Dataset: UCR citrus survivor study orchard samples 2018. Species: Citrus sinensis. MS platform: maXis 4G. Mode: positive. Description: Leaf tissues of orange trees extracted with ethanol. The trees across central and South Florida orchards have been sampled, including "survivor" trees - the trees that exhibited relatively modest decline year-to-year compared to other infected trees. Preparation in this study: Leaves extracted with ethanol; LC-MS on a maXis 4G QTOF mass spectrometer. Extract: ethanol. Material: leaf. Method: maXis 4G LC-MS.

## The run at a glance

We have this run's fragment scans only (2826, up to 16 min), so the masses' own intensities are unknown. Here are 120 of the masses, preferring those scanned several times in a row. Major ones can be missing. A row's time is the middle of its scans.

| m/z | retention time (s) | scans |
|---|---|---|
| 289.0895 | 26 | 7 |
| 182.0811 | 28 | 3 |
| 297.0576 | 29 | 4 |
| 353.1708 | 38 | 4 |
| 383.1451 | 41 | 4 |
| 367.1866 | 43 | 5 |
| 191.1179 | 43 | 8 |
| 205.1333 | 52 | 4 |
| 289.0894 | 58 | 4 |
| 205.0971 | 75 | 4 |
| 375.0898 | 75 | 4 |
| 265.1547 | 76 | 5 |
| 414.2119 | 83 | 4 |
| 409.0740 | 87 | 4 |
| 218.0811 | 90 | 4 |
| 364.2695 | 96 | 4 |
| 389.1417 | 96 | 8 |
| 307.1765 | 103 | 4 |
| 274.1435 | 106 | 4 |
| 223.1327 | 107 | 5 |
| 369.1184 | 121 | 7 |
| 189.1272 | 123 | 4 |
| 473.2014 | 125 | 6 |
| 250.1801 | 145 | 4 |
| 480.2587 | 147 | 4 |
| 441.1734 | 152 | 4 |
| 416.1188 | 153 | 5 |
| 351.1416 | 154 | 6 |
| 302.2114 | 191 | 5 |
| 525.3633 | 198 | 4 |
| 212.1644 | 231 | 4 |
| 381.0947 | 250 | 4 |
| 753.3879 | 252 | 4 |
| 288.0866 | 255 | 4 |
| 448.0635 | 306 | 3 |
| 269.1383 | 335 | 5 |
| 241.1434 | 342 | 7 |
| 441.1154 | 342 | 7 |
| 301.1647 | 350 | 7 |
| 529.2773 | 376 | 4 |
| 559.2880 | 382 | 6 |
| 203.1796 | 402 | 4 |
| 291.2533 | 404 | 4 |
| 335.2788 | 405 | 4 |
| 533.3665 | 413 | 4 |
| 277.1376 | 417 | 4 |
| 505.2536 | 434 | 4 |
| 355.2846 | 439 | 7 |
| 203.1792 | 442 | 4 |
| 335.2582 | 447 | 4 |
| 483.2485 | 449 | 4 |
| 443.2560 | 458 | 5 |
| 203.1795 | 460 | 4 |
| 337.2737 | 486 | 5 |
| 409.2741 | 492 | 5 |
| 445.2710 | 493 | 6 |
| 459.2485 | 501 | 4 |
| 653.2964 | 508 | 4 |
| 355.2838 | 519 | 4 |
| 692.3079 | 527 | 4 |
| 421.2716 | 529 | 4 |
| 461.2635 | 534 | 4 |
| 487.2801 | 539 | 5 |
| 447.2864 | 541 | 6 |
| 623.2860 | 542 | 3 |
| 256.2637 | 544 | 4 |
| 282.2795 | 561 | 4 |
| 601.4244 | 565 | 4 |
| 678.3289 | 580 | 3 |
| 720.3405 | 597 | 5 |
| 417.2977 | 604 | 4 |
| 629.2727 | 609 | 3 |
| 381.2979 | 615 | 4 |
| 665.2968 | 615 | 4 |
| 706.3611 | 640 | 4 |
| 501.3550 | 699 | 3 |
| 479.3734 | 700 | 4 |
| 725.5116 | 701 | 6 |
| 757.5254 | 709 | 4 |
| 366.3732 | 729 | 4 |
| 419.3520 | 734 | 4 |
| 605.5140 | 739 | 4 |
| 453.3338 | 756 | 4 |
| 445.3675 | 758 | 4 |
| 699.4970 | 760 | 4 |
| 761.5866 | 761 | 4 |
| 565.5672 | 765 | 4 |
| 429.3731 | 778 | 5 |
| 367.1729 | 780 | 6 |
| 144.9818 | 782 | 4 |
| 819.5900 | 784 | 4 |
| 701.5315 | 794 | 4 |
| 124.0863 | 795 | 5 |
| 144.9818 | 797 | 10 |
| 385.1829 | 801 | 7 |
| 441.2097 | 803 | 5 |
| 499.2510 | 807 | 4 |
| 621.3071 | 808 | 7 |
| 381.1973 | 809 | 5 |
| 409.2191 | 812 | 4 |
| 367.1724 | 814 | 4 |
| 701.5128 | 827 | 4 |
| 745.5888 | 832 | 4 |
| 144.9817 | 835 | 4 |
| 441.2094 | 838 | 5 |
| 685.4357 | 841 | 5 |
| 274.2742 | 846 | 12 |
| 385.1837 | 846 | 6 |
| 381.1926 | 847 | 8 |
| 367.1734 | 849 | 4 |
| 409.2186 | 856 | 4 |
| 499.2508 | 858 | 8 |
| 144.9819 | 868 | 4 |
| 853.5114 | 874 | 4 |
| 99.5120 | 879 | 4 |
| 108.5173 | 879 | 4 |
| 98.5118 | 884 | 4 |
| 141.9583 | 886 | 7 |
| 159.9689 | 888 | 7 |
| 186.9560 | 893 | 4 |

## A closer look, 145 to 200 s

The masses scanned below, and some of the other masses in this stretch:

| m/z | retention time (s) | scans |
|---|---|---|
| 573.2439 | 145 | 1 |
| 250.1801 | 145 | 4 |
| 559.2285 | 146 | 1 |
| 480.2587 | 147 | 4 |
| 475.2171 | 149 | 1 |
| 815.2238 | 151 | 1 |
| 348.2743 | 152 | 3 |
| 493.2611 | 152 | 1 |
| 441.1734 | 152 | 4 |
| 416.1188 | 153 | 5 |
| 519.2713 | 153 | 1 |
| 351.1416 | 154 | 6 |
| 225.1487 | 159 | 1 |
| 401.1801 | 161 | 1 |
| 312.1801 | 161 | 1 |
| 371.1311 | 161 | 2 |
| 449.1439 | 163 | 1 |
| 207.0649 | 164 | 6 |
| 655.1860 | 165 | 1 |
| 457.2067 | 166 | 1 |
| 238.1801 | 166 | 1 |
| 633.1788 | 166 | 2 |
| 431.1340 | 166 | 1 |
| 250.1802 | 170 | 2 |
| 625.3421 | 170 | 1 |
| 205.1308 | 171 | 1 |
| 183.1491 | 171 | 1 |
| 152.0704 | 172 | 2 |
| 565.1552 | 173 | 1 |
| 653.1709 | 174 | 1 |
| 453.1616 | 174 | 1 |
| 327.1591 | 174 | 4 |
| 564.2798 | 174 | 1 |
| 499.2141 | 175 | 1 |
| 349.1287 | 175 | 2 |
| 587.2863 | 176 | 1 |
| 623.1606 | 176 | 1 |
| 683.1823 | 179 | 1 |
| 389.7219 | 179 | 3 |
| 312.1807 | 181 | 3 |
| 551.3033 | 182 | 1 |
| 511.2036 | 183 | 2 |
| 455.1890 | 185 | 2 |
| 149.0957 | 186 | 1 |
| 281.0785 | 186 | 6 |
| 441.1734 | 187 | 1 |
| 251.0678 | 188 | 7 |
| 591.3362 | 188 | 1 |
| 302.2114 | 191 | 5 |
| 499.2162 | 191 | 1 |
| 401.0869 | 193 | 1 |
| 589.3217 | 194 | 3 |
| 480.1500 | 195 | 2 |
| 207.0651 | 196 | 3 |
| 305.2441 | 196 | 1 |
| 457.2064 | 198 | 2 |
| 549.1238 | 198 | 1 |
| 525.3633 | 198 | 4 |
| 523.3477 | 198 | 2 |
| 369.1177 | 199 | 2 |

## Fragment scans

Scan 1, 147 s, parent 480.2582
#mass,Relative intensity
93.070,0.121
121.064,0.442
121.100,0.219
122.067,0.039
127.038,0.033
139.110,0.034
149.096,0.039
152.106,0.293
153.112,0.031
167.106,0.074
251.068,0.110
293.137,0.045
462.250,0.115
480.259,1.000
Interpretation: Ion C25H38NO8+, likely [M+H]+ of C25H37NO8; structure open. Confidence 0.92.
Fragment ions:
- 93.070 C7H9+
- 121.064 C8H9O+
- 121.100 C9H13+
- 127.038 C6H7O3+
- 149.096 C10H13O+
- 152.106 C9H14NO+
- 167.106 C10H15O2+
- 293.137 C16H21O5+ loss of C9H17NO3
- 480.259 precursor

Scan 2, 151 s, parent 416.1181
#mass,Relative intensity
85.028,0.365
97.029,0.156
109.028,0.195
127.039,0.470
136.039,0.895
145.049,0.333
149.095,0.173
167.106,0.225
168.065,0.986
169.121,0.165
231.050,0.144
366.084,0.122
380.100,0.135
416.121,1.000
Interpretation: Low-mass fragments fit 168.065 C8H10NO3+, 127.039 C6H7O3+, 109.028 C6H5O2+, 97.029 C5H5O2+, 85.028 C4H5O2+. Formula: undetermined. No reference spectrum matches.

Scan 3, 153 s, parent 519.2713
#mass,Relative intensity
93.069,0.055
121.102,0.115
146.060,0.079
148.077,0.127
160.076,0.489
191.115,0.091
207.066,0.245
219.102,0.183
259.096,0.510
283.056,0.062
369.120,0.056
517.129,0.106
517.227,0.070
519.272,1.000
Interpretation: Ion C27H39N2O8+, likely [M+H]+ of C27H38N2O8; structure open. A better scan would help confirm this. Confidence 0.71.
Fragment ions:
- 93.069 C7H9+
- 121.102 C9H13+
- 146.060 C9H8NO+
- 160.076 C10H10NO+
- 219.102 C13H15O3+
- 259.096 C15H15O4+
- 283.056 C11H11N2O7+
- 519.272 precursor

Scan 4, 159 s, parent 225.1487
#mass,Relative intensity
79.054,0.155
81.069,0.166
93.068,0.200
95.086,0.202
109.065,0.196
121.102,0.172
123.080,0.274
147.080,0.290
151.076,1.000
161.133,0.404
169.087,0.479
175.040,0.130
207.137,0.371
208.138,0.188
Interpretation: Composition C13H21O3+; not identified further. A better scan would help confirm this. Confidence 0.97.
Fragment ions:
- 79.054 C6H7+ loss of C7H14O3
- 109.065 C7H9O+ loss of C6H12O2
- 121.102 C9H13+ loss of C4H8O3
- 123.080 C8H11O+ loss of C5H10O2
- 147.080 C10H11O+
- 151.076 C9H11O2+ loss of C4H10O
- 161.133 C12H17+ loss of CH2O2 + H2O
- 207.137 C13H19O2+ loss of H2O

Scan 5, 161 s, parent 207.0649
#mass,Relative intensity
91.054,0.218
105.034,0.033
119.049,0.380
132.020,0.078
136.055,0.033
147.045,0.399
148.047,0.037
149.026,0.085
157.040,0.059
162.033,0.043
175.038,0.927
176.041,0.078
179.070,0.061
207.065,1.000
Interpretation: Ion C11H11O4+, likely [M+H]+ of C11H10O4; structure open. A better scan would help confirm this. Confidence 0.77.
Fragment ions:
- 91.054 C7H7+ loss of C4H4O4
- 119.049 C8H7O+ loss of C3H4O3
- 175.038 C10H7O3+ loss of CH4O
- 179.070 C10H11O3+ loss of CO
- 207.065 precursor

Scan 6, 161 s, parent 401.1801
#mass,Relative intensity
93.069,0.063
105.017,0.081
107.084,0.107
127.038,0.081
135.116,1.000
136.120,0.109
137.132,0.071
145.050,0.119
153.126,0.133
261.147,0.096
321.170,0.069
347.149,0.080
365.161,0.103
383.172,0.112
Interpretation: Ion C19H29O9+, likely [M+H]+ of C19H28O9; structure open. Confidence 0.72.
Fragment ions:
- 127.038 C6H7O3+
- 135.116 C10H15+
- 137.132 C10H17+
- 145.050 C6H9O4+
- 261.147 C16H21O3+ loss of C3H8O6
- 347.149 C19H23O6+ loss of 3 H2O

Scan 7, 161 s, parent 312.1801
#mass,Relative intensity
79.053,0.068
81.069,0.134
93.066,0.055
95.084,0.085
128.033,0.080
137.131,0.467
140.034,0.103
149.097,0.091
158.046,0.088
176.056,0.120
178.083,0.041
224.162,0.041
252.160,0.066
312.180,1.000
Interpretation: Ion formula probably C16H26NO5+. A better scan would help confirm this.

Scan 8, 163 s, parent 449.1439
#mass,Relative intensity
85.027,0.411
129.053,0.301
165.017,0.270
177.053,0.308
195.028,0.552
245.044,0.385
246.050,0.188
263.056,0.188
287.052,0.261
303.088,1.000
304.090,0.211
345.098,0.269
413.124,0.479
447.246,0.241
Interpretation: Ion C22H25O10+, likely [M+H]+ of C22H24O10; structure open.

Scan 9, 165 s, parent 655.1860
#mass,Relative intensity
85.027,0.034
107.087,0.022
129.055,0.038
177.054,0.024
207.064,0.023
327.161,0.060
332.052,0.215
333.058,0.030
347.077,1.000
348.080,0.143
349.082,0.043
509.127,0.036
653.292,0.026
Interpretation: Composition C29H35O17+; not identified further.

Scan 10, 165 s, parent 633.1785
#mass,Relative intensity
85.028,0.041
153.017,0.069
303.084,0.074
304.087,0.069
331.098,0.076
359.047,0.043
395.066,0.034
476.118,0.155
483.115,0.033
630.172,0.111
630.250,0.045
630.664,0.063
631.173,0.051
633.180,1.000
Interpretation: Composition C28H34NaO15+; not identified further.

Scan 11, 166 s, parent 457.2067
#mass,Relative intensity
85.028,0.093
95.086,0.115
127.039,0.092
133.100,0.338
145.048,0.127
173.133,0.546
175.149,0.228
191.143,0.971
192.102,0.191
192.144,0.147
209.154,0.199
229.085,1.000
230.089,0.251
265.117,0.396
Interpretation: Ion formula probably C22H33O10+. Confidence 0.81.
Fragment ions:
- 85.028 C4H5O2+
- 95.086 C7H11+
- 127.039 C6H7O3+
- 173.133 C13H17+
- 175.149 C13H19+
- 191.143 C13H19O+
- 209.154 C13H21O2+
- 229.085 C14H13O3+

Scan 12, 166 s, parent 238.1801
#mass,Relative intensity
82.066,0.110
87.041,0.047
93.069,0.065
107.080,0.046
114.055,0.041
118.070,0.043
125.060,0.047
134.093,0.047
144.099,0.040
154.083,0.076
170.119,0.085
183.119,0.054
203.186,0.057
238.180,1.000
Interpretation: Ion formula probably C14H24NO2+.

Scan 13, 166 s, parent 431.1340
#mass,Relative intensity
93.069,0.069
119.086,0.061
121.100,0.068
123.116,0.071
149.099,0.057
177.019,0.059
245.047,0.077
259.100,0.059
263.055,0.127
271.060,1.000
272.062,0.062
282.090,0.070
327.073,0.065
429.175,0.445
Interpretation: Ion formula probably C22H23O9+. Confidence 0.62.
Fragment ions:
- 93.069 C7H9+
- 119.086 C9H11+
- 121.100 C9H13+
- 123.116 C9H15+
- 177.019 C9H5O4+
- 263.055 C13H11O6+ loss of C9H12O3
- 271.060 C15H11O5+ loss of C7H12O4

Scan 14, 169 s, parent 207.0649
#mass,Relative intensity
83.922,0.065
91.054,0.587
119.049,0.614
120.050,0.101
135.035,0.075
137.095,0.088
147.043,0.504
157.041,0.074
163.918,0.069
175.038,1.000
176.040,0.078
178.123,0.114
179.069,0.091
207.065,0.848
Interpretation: Composition C11H11O4+; not identified further. A better scan would help confirm this. Confidence 0.98.
Fragment ions:
- 91.054 C7H7+ loss of C4H4O4
- 119.049 C8H7O+ loss of C3H4O3
- 175.038 C10H7O3+ loss of CH4O
- 179.069 C10H11O3+ loss of CO
- 207.065 precursor

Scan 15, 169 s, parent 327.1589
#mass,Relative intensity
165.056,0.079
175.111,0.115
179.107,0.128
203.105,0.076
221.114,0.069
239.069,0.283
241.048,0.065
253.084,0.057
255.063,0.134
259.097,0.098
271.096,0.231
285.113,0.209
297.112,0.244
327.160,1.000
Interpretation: Ion C20H23O4+, likely [M+H]+ of C20H22O4; structure open.

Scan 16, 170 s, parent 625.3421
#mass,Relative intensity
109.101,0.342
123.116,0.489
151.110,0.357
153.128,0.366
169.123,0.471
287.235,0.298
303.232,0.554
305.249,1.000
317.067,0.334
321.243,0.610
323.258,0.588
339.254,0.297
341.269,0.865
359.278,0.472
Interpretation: Low-mass fragments fit 169.123 C10H17O2+, 153.128 C10H17O+, 123.116 C9H15+, 109.101 C8H13+. Formula: undetermined. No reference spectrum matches.

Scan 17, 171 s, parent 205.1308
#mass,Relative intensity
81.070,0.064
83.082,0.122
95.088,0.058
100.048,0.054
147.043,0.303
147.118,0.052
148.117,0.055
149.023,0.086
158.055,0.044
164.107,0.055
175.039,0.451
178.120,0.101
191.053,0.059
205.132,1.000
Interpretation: Neutral losses: HCN to 178.120. Low-mass fragments fit 81.070 C6H9+. Formula: undetermined. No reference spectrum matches.

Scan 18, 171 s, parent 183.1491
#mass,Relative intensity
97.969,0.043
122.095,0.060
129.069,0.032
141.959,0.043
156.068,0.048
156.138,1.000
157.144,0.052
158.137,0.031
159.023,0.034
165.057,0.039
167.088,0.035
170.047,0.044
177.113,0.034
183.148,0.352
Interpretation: Ion C10H19N2O+, likely [M+H]+ of C10H18N2O; structure open. A better scan would help confirm this. Confidence 0.92.
Fragment ions:
- 122.095 C8H12N+ loss of C2H7NO
- 156.138 C9H18NO+ loss of HCN
- 183.148 precursor

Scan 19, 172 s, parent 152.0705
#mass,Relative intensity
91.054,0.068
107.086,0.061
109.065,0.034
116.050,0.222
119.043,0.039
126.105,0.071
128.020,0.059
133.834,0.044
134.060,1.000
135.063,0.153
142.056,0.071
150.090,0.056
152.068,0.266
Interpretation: Ion C8H10NO2+, likely [M+H]+ of C8H9NO2; structure open. A better scan would help confirm this. Confidence 0.87.
Candidates for C8H9NO2 [M+H]+, with the chance of each:
- 0.26 N-Methylanthranilic Acid, CNc1ccccc1C(=O)O
- 0.04 CC1=CC(=CNO)C(=O)C=C1
- 0.03 2-Amino-3-methylbenzoic acid, Cc1cccc(C(=O)O)c1N
- 0.67 other
Fragment ions:
- 91.054 C7H7+ loss of CH3NO2
- 116.050 C8H6N+ loss of 2 H2O
- 134.060 C8H8NO+ loss of H2O

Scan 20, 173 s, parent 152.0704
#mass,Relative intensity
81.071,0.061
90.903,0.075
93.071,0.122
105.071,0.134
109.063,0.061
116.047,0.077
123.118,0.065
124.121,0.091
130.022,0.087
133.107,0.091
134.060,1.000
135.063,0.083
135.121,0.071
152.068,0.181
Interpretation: Ion C8H10NO2+, likely [M+H]+ of C8H9NO2; structure open. A better scan would help confirm this. Confidence 0.84.
Fragment ions:
- 134.060 C8H8NO+ loss of H2O

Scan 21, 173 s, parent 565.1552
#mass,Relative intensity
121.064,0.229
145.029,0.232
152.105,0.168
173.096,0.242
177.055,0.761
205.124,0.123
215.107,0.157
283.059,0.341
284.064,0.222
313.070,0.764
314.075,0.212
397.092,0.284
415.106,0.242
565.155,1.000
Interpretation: [M+H]+ of C26H28O14; a weak lead is Isovitexin 2''-O-arabinoside, O=c1cc(-c2ccc(O)cc2)oc2cc(O)c(C3OC(CO)C(O)C(O)C3OC3OCC(O)C(O)C3O)c(O)c12 or something close to it. Confidence 0.70.
Fragment ions:
- 121.064 C8H9O+
- 173.096 C12H13O+
- 177.055 C10H9O3+
- 215.107 C14H15O2+
- 283.059 C16H11O5+
- 313.070 C17H13O6+
- 397.092 C21H17O8+ loss of C5H12O6
- 565.155 precursor

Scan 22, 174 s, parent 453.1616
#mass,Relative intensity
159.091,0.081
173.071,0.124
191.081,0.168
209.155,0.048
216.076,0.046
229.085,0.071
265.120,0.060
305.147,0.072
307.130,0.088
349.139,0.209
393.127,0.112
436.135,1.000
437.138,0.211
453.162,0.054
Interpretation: Neutral losses: NH3 to 436.135. Low-mass fragments fit 159.091 C10H11N2+. Formula: undetermined. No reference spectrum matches.

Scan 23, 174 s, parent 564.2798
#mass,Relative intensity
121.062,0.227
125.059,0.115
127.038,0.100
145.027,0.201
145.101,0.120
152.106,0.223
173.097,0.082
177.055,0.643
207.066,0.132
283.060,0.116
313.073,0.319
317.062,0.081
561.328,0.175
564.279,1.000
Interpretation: Low-mass fragments fit 152.106 C9H14NO+, 145.101 C11H13+, 125.059 C7H9O2+. Formula: undetermined. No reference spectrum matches.

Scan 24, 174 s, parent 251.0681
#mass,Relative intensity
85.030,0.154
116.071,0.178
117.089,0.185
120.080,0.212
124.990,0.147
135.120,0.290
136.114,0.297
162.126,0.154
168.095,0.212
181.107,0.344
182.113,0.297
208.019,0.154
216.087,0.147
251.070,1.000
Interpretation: Low-mass fragments fit 120.080 C8H10N+, 116.071 C5H10NO2+. Formula: undetermined. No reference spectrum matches.

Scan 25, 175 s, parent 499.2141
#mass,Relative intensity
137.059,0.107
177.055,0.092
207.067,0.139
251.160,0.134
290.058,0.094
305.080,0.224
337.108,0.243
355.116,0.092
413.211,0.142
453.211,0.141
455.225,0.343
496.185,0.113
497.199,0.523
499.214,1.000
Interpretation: Formula: undetermined. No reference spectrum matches.

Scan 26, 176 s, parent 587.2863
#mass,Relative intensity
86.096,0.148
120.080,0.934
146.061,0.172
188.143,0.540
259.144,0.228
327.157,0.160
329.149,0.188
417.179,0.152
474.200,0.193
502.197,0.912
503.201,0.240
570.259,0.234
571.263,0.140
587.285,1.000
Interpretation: Ion C33H39N4O6+, likely [M+H]+ of C33H38N4O6; structure open. Confidence 0.86.
Fragment ions:
- 86.096 C5H12N+
- 120.080 C8H10N+
- 146.061 C9H8NO+
- 188.143 C13H18N+
- 259.144 C15H19N2O2+
- 327.157 C18H21N3O3+•
- 329.149 C18H21N2O4+
- 417.179 C25H25N2O4+ loss of C8H14N2O2
- 474.200 C27H28N3O5+ loss of C6H11NO
- 502.197 C28H28N3O6+ loss of C5H11N
- 570.259 C33H36N3O6+ loss of NH3
- 587.285 precursor

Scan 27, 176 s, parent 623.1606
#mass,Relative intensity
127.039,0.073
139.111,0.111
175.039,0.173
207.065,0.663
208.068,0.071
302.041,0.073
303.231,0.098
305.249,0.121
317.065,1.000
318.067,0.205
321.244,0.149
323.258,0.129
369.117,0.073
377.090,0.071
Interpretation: [M+H]+ of C28H30O16; a weak lead is COc1cc(-c2oc3cc(O)cc(O)c3c(=O)c2OC2OC(COC(=O)CC(C)(O)CC(=O)O)C(O)C(O)C2O)ccc1O or something close to it. Confidence 0.52.
Candidates for C28H30O16 [M+H]+, with the chance of each:
- 0.23 COc1cc(-c2oc3cc(O)cc(O)c3c(=O)c2OC2OC(COC(=O)CC(C)(O)CC(=O)O)C(O)C(O)C2O)ccc1O
- 0.77 other
Fragment ions:
- 127.039 C6H7O3+
- 139.111 C9H15O+
- 175.039 C10H7O3+
- 207.065 C11H11O4+
- 317.065 C16H13O7+
- 369.117 C17H21O9+

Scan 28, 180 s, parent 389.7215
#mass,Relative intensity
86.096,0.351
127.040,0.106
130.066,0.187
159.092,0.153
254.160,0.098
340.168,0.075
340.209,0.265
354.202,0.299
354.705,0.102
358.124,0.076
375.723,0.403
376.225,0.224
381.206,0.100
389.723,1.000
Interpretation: Low-mass fragments fit 86.096 C5H12N+. Formula: undetermined. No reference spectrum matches.

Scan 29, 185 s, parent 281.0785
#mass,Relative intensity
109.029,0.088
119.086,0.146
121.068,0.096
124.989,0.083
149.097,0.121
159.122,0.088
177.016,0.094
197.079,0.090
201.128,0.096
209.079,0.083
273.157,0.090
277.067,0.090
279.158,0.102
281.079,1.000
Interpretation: Ion formula probably C15H14NaO4+. A better scan would help confirm this.

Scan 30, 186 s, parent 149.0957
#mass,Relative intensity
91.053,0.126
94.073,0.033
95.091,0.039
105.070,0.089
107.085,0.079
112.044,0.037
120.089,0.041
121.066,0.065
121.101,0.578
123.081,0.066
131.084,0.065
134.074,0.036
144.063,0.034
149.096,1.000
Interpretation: Composition C10H13O+; not identified further. A better scan would help confirm this. Confidence 0.96.
Candidates for C10H14O2 [M+H-H2O]+, with the chance of each:
- 0.20 4-hydroxy-3-methyl-6-propan-2-ylidenecyclohex-2-en-1-one, CC1=CC(=O)C(=C(C)C)CC1O
- 0.05 C=C(C)C1CC(=O)C2(C)OC2C1
- 0.03 4-hydroxy-2,5,5-trimethylcyclohepta-2,6-dien-1-one, CC1=CC(O)C(C)(C)C=CC1=O
- 0.72 other
Fragment ions:
- 91.053 C7H7+ loss of C3H6O
- 105.070 C8H9+ loss of C2H4O
- 107.085 C8H11+ loss of C2H2O
- 121.101 C9H13+ loss of CO
- 123.081 C8H11O+ loss of C2H2
- 149.096 precursor

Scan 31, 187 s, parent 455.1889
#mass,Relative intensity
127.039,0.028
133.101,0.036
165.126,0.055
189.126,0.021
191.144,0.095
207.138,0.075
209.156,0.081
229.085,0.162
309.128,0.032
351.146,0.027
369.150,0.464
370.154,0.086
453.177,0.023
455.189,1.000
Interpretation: Ion C20H32NaO10+, likely [M+Na]+ of C20H32O10; structure open. Confidence 0.72.
Fragment ions:
- 127.039 C6H7O3+
- 133.101 C10H13+
- 189.126 C13H17O+
- 207.138 C13H19O2+
- 229.085 C14H13O3+
- 369.150 C16H26NaO8+ loss of C4H6O2
- 455.189 precursor

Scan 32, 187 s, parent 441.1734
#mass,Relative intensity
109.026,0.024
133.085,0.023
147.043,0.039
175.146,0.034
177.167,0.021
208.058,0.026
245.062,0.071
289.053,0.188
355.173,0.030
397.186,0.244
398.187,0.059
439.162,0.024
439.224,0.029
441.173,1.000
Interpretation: Ion formula probably C19H30NaO10+.

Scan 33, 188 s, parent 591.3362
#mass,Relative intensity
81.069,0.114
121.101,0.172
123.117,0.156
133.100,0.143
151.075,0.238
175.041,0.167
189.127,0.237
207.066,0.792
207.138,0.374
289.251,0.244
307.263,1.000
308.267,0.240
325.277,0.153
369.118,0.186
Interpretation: Low-mass fragments fit 151.075 C9H11O2+, 133.100 C10H13+, 121.101 C9H13+. Formula: undetermined. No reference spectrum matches.

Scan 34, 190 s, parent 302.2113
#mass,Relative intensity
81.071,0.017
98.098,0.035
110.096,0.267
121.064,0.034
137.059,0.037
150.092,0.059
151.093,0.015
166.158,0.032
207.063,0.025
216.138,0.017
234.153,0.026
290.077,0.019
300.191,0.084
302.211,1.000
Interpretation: Ion C19H28NO2+, likely [M+H]+ of C19H27NO2; structure open. Confidence 0.73.
Fragment ions:
- 110.096 C7H12N+ loss of C12H16O2
- 121.064 C8H9O+ loss of C11H19NO
- 137.059 C8H9O2+ loss of C11H19N
- 150.092 C9H12NO+ loss of C10H16O
- 216.138 C14H18NO+ loss of C5H10O
- 302.211 precursor

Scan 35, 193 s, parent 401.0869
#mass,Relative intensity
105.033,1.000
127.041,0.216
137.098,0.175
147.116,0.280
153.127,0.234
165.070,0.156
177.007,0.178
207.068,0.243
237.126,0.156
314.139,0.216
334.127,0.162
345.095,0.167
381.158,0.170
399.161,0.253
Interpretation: Ion formula probably C20H17O9+. This ion alone may not settle the call. Much of the strong signal is not assigned to this ion.

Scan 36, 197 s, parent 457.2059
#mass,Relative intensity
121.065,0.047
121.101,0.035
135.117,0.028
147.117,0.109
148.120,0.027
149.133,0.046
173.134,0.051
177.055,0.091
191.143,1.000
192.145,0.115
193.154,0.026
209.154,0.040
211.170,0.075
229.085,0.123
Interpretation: Composition C22H33O10+; not identified further. Confidence 0.94.
Fragment ions:
- 121.065 C8H9O+
- 147.117 C11H15+
- 149.133 C11H17+
- 177.055 C10H9O3+
- 191.143 C13H19O+
- 229.085 C14H13O3+

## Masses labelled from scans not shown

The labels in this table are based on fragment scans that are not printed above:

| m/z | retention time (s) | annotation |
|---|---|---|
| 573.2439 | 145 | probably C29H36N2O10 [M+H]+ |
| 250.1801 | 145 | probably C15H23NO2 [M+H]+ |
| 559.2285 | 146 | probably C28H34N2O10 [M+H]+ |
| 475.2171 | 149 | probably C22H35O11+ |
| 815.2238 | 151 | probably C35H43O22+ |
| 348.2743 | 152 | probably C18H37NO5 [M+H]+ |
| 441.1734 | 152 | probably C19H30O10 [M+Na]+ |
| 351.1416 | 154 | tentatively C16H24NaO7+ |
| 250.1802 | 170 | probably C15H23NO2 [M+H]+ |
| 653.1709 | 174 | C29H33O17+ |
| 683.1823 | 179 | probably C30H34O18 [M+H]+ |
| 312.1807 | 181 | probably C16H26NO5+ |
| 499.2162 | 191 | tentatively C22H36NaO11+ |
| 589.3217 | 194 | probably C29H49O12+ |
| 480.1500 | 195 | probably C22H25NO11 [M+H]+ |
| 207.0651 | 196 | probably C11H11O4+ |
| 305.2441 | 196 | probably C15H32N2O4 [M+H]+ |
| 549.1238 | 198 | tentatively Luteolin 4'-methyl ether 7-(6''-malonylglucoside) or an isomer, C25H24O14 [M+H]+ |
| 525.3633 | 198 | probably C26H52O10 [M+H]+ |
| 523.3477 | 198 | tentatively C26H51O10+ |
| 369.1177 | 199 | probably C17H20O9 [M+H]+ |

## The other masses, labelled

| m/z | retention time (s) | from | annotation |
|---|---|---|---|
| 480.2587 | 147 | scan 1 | probably C25H37NO8 [M+H]+ |
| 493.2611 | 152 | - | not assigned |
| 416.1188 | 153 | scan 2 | not assigned |
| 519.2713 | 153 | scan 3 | probably C27H38N2O8 [M+H]+ |
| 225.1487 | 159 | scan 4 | probably C13H21O3+ |
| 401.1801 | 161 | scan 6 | probably C19H28O9 [M+H]+ |
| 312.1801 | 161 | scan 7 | tentatively C16H26NO5+ |
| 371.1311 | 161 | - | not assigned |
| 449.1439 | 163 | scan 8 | probably C22H24O10 [M+H]+ |
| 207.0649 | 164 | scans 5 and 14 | probably C11H10O4 [M+H]+ |
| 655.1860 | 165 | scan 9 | probably C29H35O17+ |
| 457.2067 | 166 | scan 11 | tentatively C22H33O10+ |
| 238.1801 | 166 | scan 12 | tentatively C14H24NO2+ |
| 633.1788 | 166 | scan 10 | probably C28H34NaO15+ |
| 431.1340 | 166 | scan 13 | tentatively C22H23O9+ |
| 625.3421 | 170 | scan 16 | not assigned |
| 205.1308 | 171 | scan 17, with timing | probably [M+Na]+ of the molecule that gives 183.1491 (C10H18N2O) |
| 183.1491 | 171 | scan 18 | probably C10H18N2O [M+H]+ |
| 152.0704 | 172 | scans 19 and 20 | probably C8H9NO2 [M+H]+ |
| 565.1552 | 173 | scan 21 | tentatively Isovitexin 2''-O-arabinoside or an isomer, C26H28O14 [M+H]+ |
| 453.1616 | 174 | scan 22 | not assigned |
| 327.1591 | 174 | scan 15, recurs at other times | probably C20H22O4 [M+H]+ (perhaps background, or a peak's tail) |
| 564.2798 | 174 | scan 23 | not assigned |
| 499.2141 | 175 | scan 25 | not assigned |
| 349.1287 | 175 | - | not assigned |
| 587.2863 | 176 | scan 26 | probably C33H38N4O6 [M+H]+ |
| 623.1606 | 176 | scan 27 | tentatively COc1cc(-c2oc3cc(O)cc(O)c3c(=O)c2OC2OC(COC(=O)CC(C)(O)CC(=O)O)C(O)C(O)C2O)ccc1O or an isomer, C28H30O16 [M+H]+ |
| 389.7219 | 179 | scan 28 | not assigned |
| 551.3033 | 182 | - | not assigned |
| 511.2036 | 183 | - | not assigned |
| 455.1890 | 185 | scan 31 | probably C20H32O10 [M+Na]+ |
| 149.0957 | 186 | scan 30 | probably C10H13O+ |
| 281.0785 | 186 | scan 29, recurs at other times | tentatively C15H14NaO4+ (perhaps background, or a peak's tail) |
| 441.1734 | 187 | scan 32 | tentatively C19H30NaO10+ |
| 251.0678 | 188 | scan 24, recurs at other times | not assigned (perhaps background, or a peak's tail) |
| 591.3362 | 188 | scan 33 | not assigned |
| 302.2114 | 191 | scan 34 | probably C19H27NO2 [M+H]+ |
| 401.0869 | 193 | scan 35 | tentatively C20H17O9+ (the spectrum may be mixed) |
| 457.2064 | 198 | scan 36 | C22H33O10+ |

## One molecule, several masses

- At 171 s, 2 masses probably come from one molecule, C10H18N2O: 183.1491 [M+H]+ and 205.1308 [M+Na]+.